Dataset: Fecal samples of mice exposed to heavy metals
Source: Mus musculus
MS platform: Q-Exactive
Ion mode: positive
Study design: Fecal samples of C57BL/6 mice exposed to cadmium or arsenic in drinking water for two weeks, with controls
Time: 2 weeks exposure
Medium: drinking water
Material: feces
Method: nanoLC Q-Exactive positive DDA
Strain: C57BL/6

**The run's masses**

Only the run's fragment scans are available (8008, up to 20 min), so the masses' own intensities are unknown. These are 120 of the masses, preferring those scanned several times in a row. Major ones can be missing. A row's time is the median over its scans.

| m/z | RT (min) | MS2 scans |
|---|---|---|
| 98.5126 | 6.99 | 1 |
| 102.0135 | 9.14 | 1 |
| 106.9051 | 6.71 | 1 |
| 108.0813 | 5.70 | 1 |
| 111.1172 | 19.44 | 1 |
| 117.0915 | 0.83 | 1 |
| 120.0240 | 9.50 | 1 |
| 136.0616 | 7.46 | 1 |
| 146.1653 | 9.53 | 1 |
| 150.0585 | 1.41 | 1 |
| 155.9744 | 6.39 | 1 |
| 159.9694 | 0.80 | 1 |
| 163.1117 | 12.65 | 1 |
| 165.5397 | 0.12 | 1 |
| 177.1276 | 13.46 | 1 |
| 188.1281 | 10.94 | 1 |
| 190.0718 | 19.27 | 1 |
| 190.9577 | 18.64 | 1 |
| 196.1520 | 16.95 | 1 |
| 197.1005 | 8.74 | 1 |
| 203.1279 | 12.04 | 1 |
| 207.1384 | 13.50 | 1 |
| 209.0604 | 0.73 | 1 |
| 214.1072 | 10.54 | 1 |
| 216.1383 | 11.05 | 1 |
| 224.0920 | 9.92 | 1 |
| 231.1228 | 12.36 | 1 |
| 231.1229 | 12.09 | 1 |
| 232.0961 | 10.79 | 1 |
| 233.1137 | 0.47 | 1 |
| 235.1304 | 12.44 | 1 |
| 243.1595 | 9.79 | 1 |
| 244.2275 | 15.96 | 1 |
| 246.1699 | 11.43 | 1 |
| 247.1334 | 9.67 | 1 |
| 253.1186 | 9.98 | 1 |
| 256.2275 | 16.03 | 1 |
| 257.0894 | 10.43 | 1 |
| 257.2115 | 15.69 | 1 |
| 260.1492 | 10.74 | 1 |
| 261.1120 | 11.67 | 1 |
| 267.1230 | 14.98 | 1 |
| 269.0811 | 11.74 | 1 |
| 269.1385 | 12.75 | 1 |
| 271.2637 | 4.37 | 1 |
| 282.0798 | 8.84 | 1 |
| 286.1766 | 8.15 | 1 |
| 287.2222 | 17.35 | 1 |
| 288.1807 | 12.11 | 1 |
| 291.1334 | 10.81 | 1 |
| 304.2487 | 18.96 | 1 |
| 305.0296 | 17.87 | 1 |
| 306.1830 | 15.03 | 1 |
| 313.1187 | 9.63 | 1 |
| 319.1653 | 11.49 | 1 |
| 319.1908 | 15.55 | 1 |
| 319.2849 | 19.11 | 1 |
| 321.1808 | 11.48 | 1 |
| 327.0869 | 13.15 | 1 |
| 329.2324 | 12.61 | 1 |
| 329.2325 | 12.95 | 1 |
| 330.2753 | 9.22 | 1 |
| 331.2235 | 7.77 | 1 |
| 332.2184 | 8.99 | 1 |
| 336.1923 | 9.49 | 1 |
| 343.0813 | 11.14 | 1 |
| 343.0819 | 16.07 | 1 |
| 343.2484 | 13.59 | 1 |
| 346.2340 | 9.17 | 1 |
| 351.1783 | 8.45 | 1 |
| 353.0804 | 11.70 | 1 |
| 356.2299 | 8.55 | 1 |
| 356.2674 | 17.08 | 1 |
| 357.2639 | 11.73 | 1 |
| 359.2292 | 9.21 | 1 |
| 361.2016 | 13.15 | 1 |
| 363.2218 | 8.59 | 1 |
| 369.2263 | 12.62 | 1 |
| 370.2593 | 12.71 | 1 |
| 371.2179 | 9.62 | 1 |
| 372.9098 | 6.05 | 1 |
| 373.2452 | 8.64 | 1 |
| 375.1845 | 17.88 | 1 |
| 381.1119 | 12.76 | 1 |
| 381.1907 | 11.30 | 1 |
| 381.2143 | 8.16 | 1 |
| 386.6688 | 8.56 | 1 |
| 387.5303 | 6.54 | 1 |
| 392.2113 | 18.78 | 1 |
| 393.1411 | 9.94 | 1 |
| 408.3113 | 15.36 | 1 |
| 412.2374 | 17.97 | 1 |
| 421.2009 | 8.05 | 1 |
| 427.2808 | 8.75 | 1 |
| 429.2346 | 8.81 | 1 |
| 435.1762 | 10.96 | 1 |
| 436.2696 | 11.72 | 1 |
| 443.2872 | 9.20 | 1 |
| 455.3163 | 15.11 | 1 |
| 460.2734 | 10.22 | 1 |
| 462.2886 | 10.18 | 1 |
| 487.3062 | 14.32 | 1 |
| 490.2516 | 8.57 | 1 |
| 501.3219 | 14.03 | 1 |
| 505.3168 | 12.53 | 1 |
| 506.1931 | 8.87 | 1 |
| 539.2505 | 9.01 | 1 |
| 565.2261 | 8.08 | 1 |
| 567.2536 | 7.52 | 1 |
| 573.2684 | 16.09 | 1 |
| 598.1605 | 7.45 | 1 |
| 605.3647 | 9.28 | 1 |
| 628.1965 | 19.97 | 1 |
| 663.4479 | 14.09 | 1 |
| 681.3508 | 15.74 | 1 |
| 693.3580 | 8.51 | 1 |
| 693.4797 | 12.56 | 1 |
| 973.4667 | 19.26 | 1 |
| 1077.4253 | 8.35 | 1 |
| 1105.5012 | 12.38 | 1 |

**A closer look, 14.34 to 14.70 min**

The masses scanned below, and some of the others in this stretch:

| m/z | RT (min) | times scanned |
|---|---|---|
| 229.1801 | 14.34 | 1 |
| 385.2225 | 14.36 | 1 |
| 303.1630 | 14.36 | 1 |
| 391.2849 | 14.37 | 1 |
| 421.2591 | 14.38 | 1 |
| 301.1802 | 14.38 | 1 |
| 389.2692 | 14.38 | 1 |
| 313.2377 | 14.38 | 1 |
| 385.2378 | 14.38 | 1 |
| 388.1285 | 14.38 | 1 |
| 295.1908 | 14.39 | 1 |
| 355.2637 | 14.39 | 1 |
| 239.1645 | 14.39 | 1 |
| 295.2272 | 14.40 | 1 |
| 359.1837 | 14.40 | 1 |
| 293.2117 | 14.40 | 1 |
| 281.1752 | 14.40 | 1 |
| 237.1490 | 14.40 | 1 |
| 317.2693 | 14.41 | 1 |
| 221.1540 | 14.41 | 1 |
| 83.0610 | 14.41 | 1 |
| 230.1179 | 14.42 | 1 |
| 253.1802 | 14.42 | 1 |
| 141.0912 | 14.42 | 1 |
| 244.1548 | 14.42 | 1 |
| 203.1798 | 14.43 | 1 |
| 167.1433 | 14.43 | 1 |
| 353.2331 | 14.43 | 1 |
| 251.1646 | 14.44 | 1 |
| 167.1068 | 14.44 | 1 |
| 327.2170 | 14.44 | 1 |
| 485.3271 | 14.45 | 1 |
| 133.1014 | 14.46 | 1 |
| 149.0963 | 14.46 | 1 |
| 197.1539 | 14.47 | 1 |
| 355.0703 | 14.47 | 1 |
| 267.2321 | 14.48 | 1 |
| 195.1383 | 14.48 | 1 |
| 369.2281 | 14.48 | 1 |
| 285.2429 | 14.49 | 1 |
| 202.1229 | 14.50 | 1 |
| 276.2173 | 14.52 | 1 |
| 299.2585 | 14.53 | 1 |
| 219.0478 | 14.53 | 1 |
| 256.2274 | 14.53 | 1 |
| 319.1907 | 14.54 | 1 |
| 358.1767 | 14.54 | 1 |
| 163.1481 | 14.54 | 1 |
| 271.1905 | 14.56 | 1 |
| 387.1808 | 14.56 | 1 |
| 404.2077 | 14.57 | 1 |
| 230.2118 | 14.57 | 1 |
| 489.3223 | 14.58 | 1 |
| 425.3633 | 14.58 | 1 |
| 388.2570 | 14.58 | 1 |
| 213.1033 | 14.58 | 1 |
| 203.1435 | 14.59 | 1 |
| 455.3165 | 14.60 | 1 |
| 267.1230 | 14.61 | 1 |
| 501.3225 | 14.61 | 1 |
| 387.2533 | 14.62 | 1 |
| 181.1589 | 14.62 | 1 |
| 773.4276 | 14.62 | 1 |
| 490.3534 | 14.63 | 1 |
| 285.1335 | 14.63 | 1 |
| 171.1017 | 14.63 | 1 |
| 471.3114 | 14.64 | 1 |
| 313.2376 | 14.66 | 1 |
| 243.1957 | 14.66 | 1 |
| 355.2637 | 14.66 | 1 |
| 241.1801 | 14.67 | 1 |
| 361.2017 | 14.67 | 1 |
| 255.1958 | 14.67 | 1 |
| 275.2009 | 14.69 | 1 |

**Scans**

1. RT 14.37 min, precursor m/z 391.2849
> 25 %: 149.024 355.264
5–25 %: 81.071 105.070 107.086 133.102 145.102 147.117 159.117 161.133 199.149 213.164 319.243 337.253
C24H39O4+; most likely C24H38O4 as [M+H]+. No structure assigned. (p = 0.78). Likely class: Steroids and steroid derivatives.
Peaks:
355.264 = C24H35O2+
337.253 = C24H33O+
319.243 = C24H31+
213.164 = C16H21+
199.149 = C15H19+
161.133 = C12H17+
159.117 = C12H15+
149.024 = C8H5O3+
147.117 = C11H15+
145.102 = C11H13+
133.102 = C10H13+
107.086 = C8H11+
105.070 = C8H9+
81.071 = C6H9+
Possible structures for C24H38O4 [M+H]+ (probability):
CC(CCC(=O)O)C1CCC2C3CC(=O)C4CC(O)CCC4(C)C3CCC12C, p=0.09
3beta,7beta-Dihydroxychol-5-en-24-oic Acid, CC(CCC(=O)O)C1CCC2C3C(O)C=C4CC(O)CCC4(C)C3CCC12C, p=0.05
none of these, p=0.86

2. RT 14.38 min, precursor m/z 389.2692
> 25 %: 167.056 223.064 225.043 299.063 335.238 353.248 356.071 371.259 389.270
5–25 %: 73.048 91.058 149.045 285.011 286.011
Likely siloxane background ion. (p = 0.95)

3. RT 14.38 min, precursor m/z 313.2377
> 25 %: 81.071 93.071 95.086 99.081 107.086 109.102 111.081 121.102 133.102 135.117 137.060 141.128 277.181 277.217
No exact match. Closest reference: FA 18:2;O3 ([M+H-H2O]+ 311.2217), shifted by +2.0157 (+H2). Ion formula C18H33O4+. The link is tentative.
Peaks:
277.217 = C18H29O2+
135.117 = C10H15+
133.102 = C10H13+
121.102 = C9H13+
111.081 = C7H11O+
109.102 = C8H13+
107.086 = C8H11+
99.081 = C6H11O+
95.086 = C7H11+
93.071 = C7H9+
81.071 = C6H9+

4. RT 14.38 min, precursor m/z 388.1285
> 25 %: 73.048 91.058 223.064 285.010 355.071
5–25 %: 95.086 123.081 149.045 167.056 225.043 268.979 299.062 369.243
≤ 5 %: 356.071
Likely siloxane background ion. (p = 0.95)

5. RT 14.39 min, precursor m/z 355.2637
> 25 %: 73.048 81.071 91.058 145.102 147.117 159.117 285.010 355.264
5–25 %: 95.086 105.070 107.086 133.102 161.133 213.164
The ion is C24H35O2+. May be an in-source fragment. (p = 1.00).
Peaks:
355.264 = C24H35O2+ precursor
213.164 = C16H21+
161.133 = C12H17+
159.117 = C12H15+
147.117 = C11H15+
145.102 = C11H13+
133.102 = C10H13+
107.086 = C8H11+
105.070 = C8H9+
95.086 = C7H11+
81.071 = C6H9+

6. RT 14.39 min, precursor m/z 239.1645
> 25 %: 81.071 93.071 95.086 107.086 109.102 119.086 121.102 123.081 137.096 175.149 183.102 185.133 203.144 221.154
The ion is C14H23O3+. (p = 1.00).
Peaks:
221.154 = C14H21O2+
203.144 = C14H19O+
185.133 = C14H17+
183.102 = C10H15O3+
175.149 = C13H19+
137.096 = C9H13O+
123.081 = C8H11O+
121.102 = C9H13+
119.086 = C9H11+
109.102 = C8H13+
107.086 = C8H11+
95.086 = C7H11+
93.071 = C7H9+
81.071 = C6H9+

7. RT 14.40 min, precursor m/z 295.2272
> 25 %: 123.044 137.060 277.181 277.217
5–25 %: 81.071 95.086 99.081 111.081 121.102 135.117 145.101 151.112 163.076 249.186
The ion is C18H31O3+. (p = 0.99).
Peaks:
277.217 = C18H29O2+
249.186 = C16H25O2+
151.112 = C10H15O+
145.101 = C11H13+
137.060 = C8H9O2+
135.117 = C10H15+
123.044 = C7H7O2+
121.102 = C9H13+
111.081 = C7H11O+
99.081 = C6H11O+
95.086 = C7H11+
81.071 = C6H9+

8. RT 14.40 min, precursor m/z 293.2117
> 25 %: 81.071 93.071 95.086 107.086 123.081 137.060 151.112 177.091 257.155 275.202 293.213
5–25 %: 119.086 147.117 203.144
The ion is C18H29O3+. (p = 0.98).
Peaks:
293.213 = C18H29O3+ precursor
275.202 = C18H27O2+
203.144 = C14H19O+
177.091 = C11H13O2+
151.112 = C10H15O+
147.117 = C11H15+
137.060 = C8H9O2+
123.081 = C8H11O+
119.086 = C9H11+
107.086 = C8H11+
95.086 = C7H11+
93.071 = C7H9+
81.071 = C6H9+

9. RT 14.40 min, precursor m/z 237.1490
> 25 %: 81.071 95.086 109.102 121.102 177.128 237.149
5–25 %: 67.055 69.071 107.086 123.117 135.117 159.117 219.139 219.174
The ion is C14H21O3+. (p = 0.99).
Peaks:
237.149 = C14H21O3+ precursor
219.139 = C14H19O2+
177.128 = C12H17O+
159.117 = C12H15+
135.117 = C10H15+
123.117 = C9H15+
121.102 = C9H13+
109.102 = C8H13+
107.086 = C8H11+
95.086 = C7H11+
81.071 = C6H9+
69.071 = C5H9+
67.055 = C5H7+

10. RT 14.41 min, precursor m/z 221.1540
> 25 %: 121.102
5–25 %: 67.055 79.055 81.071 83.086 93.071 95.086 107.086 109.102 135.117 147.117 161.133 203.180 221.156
The ion is C14H21O2+. (p = 1.00).
Peaks:
221.156 = C14H21O2+ precursor
161.133 = C12H17+
147.117 = C11H15+
135.117 = C10H15+
121.102 = C9H13+
109.102 = C8H13+
107.086 = C8H11+
95.086 = C7H11+
93.071 = C7H9+
83.086 = C6H11+
81.071 = C6H9+
79.055 = C6H7+
67.055 = C5H7+

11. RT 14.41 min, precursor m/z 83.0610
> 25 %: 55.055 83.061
C4H7N2+; most likely C4H6N2 as [M+H]+. No structure assigned.

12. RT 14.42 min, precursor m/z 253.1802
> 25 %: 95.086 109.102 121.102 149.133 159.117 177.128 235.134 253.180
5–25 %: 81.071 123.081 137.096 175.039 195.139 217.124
The ion is C15H25O3+. (p = 1.00).
Peaks:
253.180 = C15H25O3+ precursor
195.139 = C12H19O2+
177.128 = C12H17O+
159.117 = C12H15+
149.133 = C11H17+
137.096 = C9H13O+
123.081 = C8H11O+
121.102 = C9H13+
109.102 = C8H13+
95.086 = C7H11+
81.071 = C6H9+

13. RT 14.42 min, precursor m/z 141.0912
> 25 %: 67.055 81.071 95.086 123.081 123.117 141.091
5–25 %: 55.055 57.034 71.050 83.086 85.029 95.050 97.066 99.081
The ion is C8H13O2+. (p = 1.00).
Peaks:
141.091 = C8H13O2+ precursor
123.081 = C8H11O+
99.081 = C6H11O+
97.066 = C6H9O+
95.086 = C7H11+
95.050 = C6H7O+
85.029 = C4H5O2+
83.086 = C6H11+
81.071 = C6H9+
71.050 = C4H7O+
67.055 = C5H7+
57.034 = C3H5O+
55.055 = C4H7+

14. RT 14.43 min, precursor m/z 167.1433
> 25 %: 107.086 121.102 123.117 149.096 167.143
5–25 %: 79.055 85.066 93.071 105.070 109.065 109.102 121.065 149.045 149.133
The ion is C11H19O+. (p = 1.00).
Peaks:
167.143 = C11H19O+ precursor
149.133 = C11H17+
123.117 = C9H15+
121.102 = C9H13+
109.102 = C8H13+
109.065 = C7H9O+
107.086 = C8H11+
105.070 = C8H9+
93.071 = C7H9+
85.066 = C5H9O+
79.055 = C6H7+

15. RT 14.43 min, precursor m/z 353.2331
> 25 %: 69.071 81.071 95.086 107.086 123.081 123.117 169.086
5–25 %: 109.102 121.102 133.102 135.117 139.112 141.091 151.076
C20H33O5+; most likely C20H32O5 as [M+H]+. No structure assigned. (p = 0.91).
Peaks:
169.086 = C9H13O3+
151.076 = C9H11O2+
141.091 = C8H13O2+
139.112 = C9H15O+
135.117 = C10H15+
133.102 = C10H13+
123.117 = C9H15+
123.081 = C8H11O+
121.102 = C9H13+
109.102 = C8H13+
107.086 = C8H11+
95.086 = C7H11+
81.071 = C6H9+
69.071 = C5H9+

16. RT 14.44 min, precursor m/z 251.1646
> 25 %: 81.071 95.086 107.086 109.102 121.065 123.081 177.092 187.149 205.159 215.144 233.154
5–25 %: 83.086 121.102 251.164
C15H23O3+; most likely C15H22O3 as [M+H]+. No structure assigned. (p = 0.75).
Peaks:
251.164 = C15H23O3+ precursor
233.154 = C15H21O2+
215.144 = C15H19O+
205.159 = C14H21O+
187.149 = C14H19+
177.092 = C11H13O2+
123.081 = C8H11O+
121.102 = C9H13+
121.065 = C8H9O+
109.102 = C8H13+
107.086 = C8H11+
95.086 = C7H11+
83.086 = C6H11+
81.071 = C6H9+

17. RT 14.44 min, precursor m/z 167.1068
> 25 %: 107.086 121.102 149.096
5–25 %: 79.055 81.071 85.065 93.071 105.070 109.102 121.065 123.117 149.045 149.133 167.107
The ion is C10H15O2+. (p = 1.00).
Peaks:
167.107 = C10H15O2+ precursor
149.096 = C10H13O+
123.117 = C9H15+
121.102 = C9H13+
121.065 = C8H9O+
109.102 = C8H13+
107.086 = C8H11+
105.070 = C8H9+
93.071 = C7H9+
85.065 = C5H9O+
81.071 = C6H9+
79.055 = C6H7+

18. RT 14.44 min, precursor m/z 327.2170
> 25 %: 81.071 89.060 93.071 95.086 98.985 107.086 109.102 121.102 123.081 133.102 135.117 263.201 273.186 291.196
C18H31O5+; most likely C18H30O5 as [M+H]+. No structure assigned. (p = 0.80).
Peaks:
291.196 = C18H27O3+
273.186 = C18H25O2+
263.201 = C17H27O2+
135.117 = C10H15+
133.102 = C10H13+
123.081 = C8H11O+
121.102 = C9H13+
109.102 = C8H13+
107.086 = C8H11+
95.086 = C7H11+
93.071 = C7H9+
81.071 = C6H9+

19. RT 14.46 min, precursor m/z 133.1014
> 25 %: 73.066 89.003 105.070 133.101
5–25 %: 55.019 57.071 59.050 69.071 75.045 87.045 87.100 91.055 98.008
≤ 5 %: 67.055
The ion is C10H13+.

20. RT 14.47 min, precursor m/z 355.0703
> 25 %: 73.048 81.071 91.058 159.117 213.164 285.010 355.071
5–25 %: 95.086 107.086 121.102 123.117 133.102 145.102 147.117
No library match. Formula: undetermined. Low-mass fragments fit 147.117 C11H15+, 145.102 C11H13+, 133.102 C10H13+, 123.117 C9H15+, 121.102 C9H13+, 107.086 C8H11+, 95.086 C7H11+, 81.071 C6H9+.

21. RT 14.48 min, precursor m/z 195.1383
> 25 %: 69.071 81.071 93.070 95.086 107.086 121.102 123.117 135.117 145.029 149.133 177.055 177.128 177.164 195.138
The ion is C12H19O2+. (p = 1.00).
Peaks:
195.138 = C12H19O2+ precursor
177.128 = C12H17O+
149.133 = C11H17+
135.117 = C10H15+
123.117 = C9H15+
121.102 = C9H13+
107.086 = C8H11+
95.086 = C7H11+
93.070 = C7H9+
81.071 = C6H9+
69.071 = C5H9+

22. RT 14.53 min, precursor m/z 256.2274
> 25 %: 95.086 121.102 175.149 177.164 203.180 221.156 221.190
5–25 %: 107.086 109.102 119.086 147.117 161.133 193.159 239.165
The ion is C15H30NO2+. (p = 1.00).
Peaks:
221.190 = C15H25O+
203.180 = C15H23+
193.159 = C13H21O+
177.164 = C13H21+
175.149 = C13H19+
161.133 = C12H17+
121.102 = C9H13+
119.086 = C9H11+
109.102 = C8H13+
107.086 = C8H11+
95.086 = C7H11+

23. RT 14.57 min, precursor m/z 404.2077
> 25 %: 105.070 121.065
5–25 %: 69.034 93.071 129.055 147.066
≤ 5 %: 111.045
C22H30NO6+; most likely C22H26O6 as [M+NH4]+. No structure assigned. (p = 0.98).
Peaks:
147.066 = C6H11O4+
129.055 = C6H9O3+
121.065 = C8H9O+
111.045 = C6H7O2+
105.070 = C8H9+
93.071 = C7H9+
69.034 = C4H5O+
Possible structures for C22H26O6 [M+NH4]+ (probability):
Cc1ccc(C2OC3COC(c4ccc(C)cc4)OC3C(C(O)CO)O2)cc1, p=0.47
Cc1ccc(C2OCC(C(O)C(O)C3COC(c4ccc(C)cc4)O3)O2)cc1, p=0.09
Cc1ccccc1C1OC2COC(c3ccccc3C)OC2C(C(O)CO)O1, p=0.04
Cc1ccc(C2OCC(C3OC(c4ccc(C)cc4)OC3C(O)CO)O2)cc1, p=0.03
none of these, p=0.37

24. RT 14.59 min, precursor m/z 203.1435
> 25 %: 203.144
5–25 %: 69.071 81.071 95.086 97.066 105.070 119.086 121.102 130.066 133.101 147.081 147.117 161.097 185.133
The ion is C14H19O+. (p = 1.00).
Peaks:
203.144 = C14H19O+ precursor
185.133 = C14H17+
161.097 = C11H13O+
147.117 = C11H15+
147.081 = C10H11O+
133.101 = C10H13+
121.102 = C9H13+
119.086 = C9H11+
105.070 = C8H9+
97.066 = C6H9O+
95.086 = C7H11+
81.071 = C6H9+
69.071 = C5H9+

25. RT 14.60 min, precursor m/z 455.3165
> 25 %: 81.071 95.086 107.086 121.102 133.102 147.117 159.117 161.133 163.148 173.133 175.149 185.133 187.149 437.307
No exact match. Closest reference: Asiatic Acid, CC1CCC2(C(=O)O)CCC3(C)C(=CCC4C5(C)CC(O)C(O)C(C)(CO)C5CCC43C)C2C1C ([M+H-H2O]+ 471.3469), shifted by -16.0313 (-CH4). Ion formula C29H43O4+. The scaffold is a hypothesis.
Peaks:
437.307 = C29H41O3+
187.149 = C14H19+
185.133 = C14H17+
175.149 = C13H19+
173.133 = C13H17+
163.148 = C12H19+
161.133 = C12H17+
159.117 = C12H15+
147.117 = C11H15+
133.102 = C10H13+
121.102 = C9H13+
107.086 = C8H11+
95.086 = C7H11+
81.071 = C6H9+

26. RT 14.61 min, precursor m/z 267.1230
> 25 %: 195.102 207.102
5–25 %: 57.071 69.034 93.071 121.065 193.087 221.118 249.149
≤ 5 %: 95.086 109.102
The ion is C14H19O5+. (p = 0.97).
Peaks:
221.118 = C13H17O3+
207.102 = C12H15O3+
195.102 = C11H15O3+
193.087 = C11H13O3+
121.065 = C8H9O+
109.102 = C8H13+
95.086 = C7H11+
93.071 = C7H9+
69.034 = C4H5O+
57.071 = C4H9+

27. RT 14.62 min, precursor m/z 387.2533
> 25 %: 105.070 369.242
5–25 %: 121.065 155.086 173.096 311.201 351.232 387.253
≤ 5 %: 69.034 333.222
The ion is C24H35O4+. (p = 0.99).
Peaks:
387.253 = C24H35O4+ precursor
351.232 = C24H31O2+
333.222 = C24H29O+
311.201 = C21H27O2+
173.096 = C12H13O+
155.086 = C12H11+
121.065 = C8H9O+
105.070 = C8H9+
69.034 = C4H5O+
Possible structures (probability):
12alpha-hydroxy-3-oxochola-4,6-dien-24-oate, CC(CCC(=O)O)C1CCC2C3C=CC4=CC(=O)CCC4(C)C3CC(O)C12C as [M+H]+, p=0.08
7alpha,12alpha-dihydroxy-3-oxochol-4-en-24-oate, CC(CCC(=O)O)C1CCC2C3C(O)CC4=CC(=O)CCC4(C)C3CC(O)C12C as [M+H-H2O]+, p=0.05
none of these, p=0.87

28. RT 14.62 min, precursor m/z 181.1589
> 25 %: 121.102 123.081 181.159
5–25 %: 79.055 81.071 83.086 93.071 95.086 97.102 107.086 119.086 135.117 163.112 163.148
The ion is C12H21O+. (p = 1.00).
Peaks:
181.159 = C12H21O+ precursor
163.148 = C12H19+
135.117 = C10H15+
123.081 = C8H11O+
121.102 = C9H13+
119.086 = C9H11+
107.086 = C8H11+
97.102 = C7H13+
95.086 = C7H11+
93.071 = C7H9+
83.086 = C6H11+
81.071 = C6H9+
79.055 = C6H7+

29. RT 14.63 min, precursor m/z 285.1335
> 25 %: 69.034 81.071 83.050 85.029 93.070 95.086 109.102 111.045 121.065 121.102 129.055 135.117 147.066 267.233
The ion is C14H21O6+. (p = 0.99).
Peaks:
147.066 = C6H11O4+
135.117 = C10H15+
129.055 = C6H9O3+
121.102 = C9H13+
121.065 = C8H9O+
111.045 = C6H7O2+
109.102 = C8H13+
95.086 = C7H11+
93.070 = C7H9+
85.029 = C4H5O2+
83.050 = C5H7O+
81.071 = C6H9+
69.034 = C4H5O+

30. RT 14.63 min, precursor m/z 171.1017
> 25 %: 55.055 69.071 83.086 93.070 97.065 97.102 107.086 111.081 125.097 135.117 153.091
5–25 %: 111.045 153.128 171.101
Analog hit: 6-[(2Z)-pent-2-en-1-yl]oxan-2-one | CCC=CCC1CCCC(=O)O1 | [M+H]+ | delta +1.9793 | +O -CH2. That gives C9H14O3 ([M+H]+). The formula is firmer than the structure.
Peaks:
171.101 = C9H15O3+ precursor
153.091 = C9H13O2+
125.097 = C8H13O+
111.081 = C7H11O+
111.045 = C6H7O2+
107.086 = C8H11+
97.102 = C7H13+
97.065 = C6H9O+
93.070 = C7H9+
83.086 = C6H11+
69.071 = C5H9+
55.055 = C4H7+

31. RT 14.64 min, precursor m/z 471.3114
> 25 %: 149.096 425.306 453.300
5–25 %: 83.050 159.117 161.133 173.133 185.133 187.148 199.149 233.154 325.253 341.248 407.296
The ion is C29H43O5+. (p = 0.98).
Peaks:
425.306 = C28H41O3+
407.296 = C28H39O2+
341.248 = C23H33O2+
325.253 = C23H33O+
233.154 = C15H21O2+
199.149 = C15H19+
187.148 = C14H19+
185.133 = C14H17+
173.133 = C13H17+
161.133 = C12H17+
159.117 = C12H15+
149.096 = C10H13O+
83.050 = C5H7O+

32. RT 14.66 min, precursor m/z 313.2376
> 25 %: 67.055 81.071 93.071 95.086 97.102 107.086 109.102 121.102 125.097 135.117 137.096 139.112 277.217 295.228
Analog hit: FA 18:2;O3 | [M+H-H2O]+ | delta +2.0157 | +H2. Ion formula C18H33O4+. Most simply two more hydrogens (a reduced form), position undetermined. The scaffold is a hypothesis.
Peaks:
295.228 = C18H31O3+
277.217 = C18H29O2+
139.112 = C9H15O+
137.096 = C9H13O+
135.117 = C10H15+
125.097 = C8H13O+
121.102 = C9H13+
109.102 = C8H13+
107.086 = C8H11+
97.102 = C7H13+
95.086 = C7H11+
93.071 = C7H9+
81.071 = C6H9+
67.055 = C5H7+

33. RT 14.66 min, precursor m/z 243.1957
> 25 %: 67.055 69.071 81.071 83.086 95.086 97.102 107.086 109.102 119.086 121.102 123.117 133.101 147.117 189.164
C14H27O3+; most likely C14H26O3 as [M+H]+. No structure assigned. (p = 0.94).
Peaks:
189.164 = C14H21+
147.117 = C11H15+
133.101 = C10H13+
123.117 = C9H15+
121.102 = C9H13+
119.086 = C9H11+
109.102 = C8H13+
107.086 = C8H11+
97.102 = C7H13+
95.086 = C7H11+
83.086 = C6H11+
81.071 = C6H9+
69.071 = C5H9+
67.055 = C5H7+

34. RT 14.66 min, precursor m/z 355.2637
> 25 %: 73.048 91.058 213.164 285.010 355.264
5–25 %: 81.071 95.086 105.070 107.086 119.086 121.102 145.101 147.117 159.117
C24H35O2+; most likely C24H38O4 as [M+H-2H2O]+. No structure assigned.

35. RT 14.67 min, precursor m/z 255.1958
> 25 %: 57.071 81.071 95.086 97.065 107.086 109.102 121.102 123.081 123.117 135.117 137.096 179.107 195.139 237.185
The ion is C15H27O3+. (p = 1.00).
Peaks:
237.185 = C15H25O2+
195.139 = C12H19O2+
137.096 = C9H13O+
135.117 = C10H15+
123.117 = C9H15+
123.081 = C8H11O+
121.102 = C9H13+
109.102 = C8H13+
107.086 = C8H11+
97.065 = C6H9O+
95.086 = C7H11+
81.071 = C6H9+
57.071 = C4H9+

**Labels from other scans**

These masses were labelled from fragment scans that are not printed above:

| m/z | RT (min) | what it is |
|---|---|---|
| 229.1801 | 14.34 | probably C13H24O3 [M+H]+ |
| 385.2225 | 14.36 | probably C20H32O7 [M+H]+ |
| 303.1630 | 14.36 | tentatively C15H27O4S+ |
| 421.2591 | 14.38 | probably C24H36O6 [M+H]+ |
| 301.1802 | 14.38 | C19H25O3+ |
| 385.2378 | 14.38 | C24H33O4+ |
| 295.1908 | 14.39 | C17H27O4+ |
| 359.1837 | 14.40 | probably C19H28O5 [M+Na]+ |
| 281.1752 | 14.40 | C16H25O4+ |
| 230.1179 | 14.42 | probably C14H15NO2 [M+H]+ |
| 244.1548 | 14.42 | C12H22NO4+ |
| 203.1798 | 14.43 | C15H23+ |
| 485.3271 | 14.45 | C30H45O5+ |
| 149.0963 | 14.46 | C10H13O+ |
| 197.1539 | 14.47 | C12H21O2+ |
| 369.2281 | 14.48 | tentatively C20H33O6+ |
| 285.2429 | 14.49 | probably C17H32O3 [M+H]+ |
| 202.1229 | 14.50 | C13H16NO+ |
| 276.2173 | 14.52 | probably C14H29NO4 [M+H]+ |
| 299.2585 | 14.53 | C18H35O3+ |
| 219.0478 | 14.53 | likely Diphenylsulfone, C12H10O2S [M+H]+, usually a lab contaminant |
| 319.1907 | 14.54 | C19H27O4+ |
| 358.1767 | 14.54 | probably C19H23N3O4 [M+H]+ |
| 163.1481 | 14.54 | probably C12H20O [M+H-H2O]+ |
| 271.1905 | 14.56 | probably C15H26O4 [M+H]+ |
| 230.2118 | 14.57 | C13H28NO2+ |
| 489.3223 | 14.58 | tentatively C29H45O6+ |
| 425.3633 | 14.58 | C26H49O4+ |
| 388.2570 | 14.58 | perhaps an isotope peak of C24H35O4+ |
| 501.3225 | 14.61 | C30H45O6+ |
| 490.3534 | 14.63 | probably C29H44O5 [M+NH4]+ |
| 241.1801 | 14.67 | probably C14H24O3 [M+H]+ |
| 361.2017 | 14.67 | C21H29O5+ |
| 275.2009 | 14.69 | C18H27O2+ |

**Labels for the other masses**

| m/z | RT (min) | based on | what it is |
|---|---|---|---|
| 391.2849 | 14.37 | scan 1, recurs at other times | probably C24H38O4 [M+H]+ (perhaps background, or a peak's tail) |
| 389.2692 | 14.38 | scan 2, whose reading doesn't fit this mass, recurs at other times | unknown (perhaps background, or a peak's tail) |
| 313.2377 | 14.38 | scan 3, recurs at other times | C18H33O4+ (perhaps background, or a peak's tail) |
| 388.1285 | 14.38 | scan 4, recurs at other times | probably a siloxane background ion (perhaps background, or a peak's tail) |
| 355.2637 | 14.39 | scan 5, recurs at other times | C24H35O2+ (perhaps background, or a peak's tail) |
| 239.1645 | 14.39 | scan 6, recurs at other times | C14H23O3+ (perhaps background, or a peak's tail) |
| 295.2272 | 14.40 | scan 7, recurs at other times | C18H31O3+ (perhaps background, or a peak's tail) |
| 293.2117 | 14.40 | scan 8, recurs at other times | C18H29O3+ (perhaps background, or a peak's tail) |
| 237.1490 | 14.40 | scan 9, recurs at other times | C14H21O3+ (perhaps background, or a peak's tail) |
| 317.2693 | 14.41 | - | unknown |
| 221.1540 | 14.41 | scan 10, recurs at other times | C14H21O2+ (perhaps background, or a peak's tail) |
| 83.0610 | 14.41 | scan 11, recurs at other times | probably C4H6N2 [M+H]+ (perhaps background, or a peak's tail) |
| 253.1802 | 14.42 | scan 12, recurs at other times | C15H25O3+ (perhaps background, or a peak's tail) |
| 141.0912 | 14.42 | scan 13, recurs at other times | C8H13O2+ (perhaps background, or a peak's tail) |
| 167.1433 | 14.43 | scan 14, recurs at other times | C11H19O+ (perhaps background, or a peak's tail) |
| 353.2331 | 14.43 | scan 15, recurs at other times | probably C20H32O5 [M+H]+ (perhaps background, or a peak's tail) |
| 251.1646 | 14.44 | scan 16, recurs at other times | probably C15H22O3 [M+H]+ (perhaps background, or a peak's tail) |
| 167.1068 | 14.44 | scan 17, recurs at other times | C10H15O2+ (perhaps background, or a peak's tail) |
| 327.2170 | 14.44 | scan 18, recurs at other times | probably C18H30O5 [M+H]+ (perhaps background, or a peak's tail) |
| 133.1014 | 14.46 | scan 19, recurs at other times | probably C10H13+ (perhaps background, or a peak's tail) |
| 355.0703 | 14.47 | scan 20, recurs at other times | unknown (perhaps background, or a peak's tail) |
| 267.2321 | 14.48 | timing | probably [M+H-H2O]+ of the molecule that gives 285.2429 (C17H32O3) |
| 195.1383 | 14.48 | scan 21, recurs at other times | C12H19O2+ (perhaps background, or a peak's tail) |
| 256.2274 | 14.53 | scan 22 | C15H30NO2+ |
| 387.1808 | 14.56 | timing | probably [M+H]+ of the molecule that gives 404.2077 (C22H26O6) |
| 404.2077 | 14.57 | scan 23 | probably C22H26O6 [M+NH4]+ |
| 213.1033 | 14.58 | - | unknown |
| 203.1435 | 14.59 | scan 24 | C14H19O+ |
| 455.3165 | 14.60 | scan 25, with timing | probably [M+H-H2O]+ of the molecule that gives 490.3534 (C29H44O5) |
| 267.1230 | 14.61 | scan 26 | C14H19O5+ |
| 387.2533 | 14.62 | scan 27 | C24H35O4+ |
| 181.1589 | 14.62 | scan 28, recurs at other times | C12H21O+ (perhaps background, or a peak's tail) |
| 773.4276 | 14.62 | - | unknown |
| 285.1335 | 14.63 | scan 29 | C14H21O6+ |
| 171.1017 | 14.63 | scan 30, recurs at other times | probably C9H14O3 [M+H]+ (perhaps background, or a peak's tail) |
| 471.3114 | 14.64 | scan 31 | C29H43O5+ |
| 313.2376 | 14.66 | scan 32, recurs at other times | C18H33O4+ (perhaps background, or a peak's tail) |
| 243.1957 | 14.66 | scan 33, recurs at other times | probably C14H26O3 [M+H]+ (perhaps background, or a peak's tail) |
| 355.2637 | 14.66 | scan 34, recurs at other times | probably C24H38O4 [M+H-2H2O]+ (perhaps background, or a peak's tail) |
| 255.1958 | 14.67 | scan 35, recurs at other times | C15H27O3+ (perhaps background, or a peak's tail) |

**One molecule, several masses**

- At 14.49 min, 2 masses probably come from one molecule, C17H32O3: 285.2429 [M+H]+ and 267.2321 [M+H-H2O]+.
- At 14.57 min, 2 masses probably come from one molecule, C22H26O6: 404.2077 [M+NH4]+ and 387.1808 [M+H]+.
- At 14.63 min, 2 masses probably come from one molecule, C29H44O5: 490.3534 [M+NH4]+ and 455.3165 [M+H-H2O]+.